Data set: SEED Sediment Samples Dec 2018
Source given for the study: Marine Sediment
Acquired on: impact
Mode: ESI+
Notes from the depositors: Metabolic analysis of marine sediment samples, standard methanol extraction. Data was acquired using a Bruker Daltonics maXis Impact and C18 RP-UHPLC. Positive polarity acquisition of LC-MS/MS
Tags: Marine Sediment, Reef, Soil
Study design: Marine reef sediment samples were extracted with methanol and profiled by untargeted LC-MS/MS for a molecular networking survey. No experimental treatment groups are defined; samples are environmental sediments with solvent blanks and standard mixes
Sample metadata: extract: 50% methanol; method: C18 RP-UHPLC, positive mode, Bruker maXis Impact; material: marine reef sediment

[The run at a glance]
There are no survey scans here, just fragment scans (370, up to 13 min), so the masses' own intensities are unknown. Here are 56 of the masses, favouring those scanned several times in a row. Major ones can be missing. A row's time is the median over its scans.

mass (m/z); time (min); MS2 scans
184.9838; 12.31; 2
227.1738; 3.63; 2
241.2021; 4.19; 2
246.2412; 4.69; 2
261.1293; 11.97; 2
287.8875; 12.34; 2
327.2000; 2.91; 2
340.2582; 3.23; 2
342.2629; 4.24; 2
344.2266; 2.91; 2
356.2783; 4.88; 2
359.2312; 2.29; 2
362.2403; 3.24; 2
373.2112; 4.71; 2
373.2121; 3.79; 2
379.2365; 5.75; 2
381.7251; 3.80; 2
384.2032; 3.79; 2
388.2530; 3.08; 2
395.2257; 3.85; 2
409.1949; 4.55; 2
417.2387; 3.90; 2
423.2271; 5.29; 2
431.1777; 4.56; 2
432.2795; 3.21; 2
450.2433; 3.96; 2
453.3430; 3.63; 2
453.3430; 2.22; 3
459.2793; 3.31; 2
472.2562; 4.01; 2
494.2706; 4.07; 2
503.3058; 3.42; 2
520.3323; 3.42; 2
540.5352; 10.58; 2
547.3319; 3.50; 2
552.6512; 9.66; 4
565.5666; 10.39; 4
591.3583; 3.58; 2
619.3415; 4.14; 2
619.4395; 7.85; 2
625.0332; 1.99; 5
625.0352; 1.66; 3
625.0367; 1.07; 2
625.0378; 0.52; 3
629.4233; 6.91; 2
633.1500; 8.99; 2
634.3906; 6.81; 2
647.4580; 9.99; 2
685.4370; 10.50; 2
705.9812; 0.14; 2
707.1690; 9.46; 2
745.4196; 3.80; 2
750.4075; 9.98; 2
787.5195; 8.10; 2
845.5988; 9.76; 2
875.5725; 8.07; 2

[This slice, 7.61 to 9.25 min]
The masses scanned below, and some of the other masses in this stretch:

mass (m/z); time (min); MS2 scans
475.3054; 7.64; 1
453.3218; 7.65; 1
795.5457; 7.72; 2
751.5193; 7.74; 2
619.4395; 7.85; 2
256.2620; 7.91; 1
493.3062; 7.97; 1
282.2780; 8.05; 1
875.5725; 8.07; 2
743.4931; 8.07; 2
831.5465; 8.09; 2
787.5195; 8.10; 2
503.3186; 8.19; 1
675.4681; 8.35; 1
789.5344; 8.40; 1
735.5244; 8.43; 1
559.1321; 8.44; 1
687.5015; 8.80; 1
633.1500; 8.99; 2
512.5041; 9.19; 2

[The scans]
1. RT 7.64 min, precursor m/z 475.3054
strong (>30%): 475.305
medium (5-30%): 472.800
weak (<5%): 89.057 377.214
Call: Best ion formula, uncertain: C28H43O6+.

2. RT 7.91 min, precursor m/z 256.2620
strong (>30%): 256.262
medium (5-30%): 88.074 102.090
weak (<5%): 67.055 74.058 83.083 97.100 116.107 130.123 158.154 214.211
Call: Low-mass fragments fit 158.154 C9H20NO+, 130.123 C7H16NO+, 116.107 C6H14NO+. No formula scored well. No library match.

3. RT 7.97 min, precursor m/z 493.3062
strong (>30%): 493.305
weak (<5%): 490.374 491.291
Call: Best ion formula, uncertain: C30H41N2O4+. This scan alone may not settle the call.

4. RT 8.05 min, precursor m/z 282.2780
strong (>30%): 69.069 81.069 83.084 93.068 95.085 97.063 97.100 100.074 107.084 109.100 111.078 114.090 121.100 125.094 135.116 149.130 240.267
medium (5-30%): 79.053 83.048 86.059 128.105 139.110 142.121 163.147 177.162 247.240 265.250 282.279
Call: Composition C18H36NO+; not identified further. This scan alone may not settle the call.

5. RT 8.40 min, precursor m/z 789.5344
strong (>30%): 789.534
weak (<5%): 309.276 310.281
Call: Composition C40H78NaO13+; not identified further. This ion alone may not settle the call.

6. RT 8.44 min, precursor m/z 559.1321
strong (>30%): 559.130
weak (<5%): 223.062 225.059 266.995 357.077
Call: Reads as siloxane background ion. This scan alone may not settle the call. Confidence 0.93.

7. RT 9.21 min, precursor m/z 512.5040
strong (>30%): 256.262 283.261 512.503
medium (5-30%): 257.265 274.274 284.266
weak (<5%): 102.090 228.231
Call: Composition C32H66NO3+; not identified further.

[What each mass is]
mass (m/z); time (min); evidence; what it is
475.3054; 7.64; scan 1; tentatively C28H43O6+
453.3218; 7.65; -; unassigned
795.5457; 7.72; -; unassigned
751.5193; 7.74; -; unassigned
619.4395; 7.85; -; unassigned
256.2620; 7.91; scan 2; unassigned
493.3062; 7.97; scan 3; tentatively C30H41N2O4+
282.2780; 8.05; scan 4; probably C18H36NO+
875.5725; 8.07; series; probably an ethoxylated polymer, in a series with steps of C2H4O
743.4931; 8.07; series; probably an ethoxylated polymer, in a series with steps of C2H4O
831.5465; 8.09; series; probably an ethoxylated polymer, in a series with steps of C2H4O
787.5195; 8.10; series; probably an ethoxylated polymer, in a series with steps of C2H4O
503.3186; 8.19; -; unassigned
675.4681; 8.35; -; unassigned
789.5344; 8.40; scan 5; probably C40H78NaO13+
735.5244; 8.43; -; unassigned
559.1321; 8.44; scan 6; probably a siloxane background ion
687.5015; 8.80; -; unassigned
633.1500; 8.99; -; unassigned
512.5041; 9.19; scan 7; probably C32H66NO3+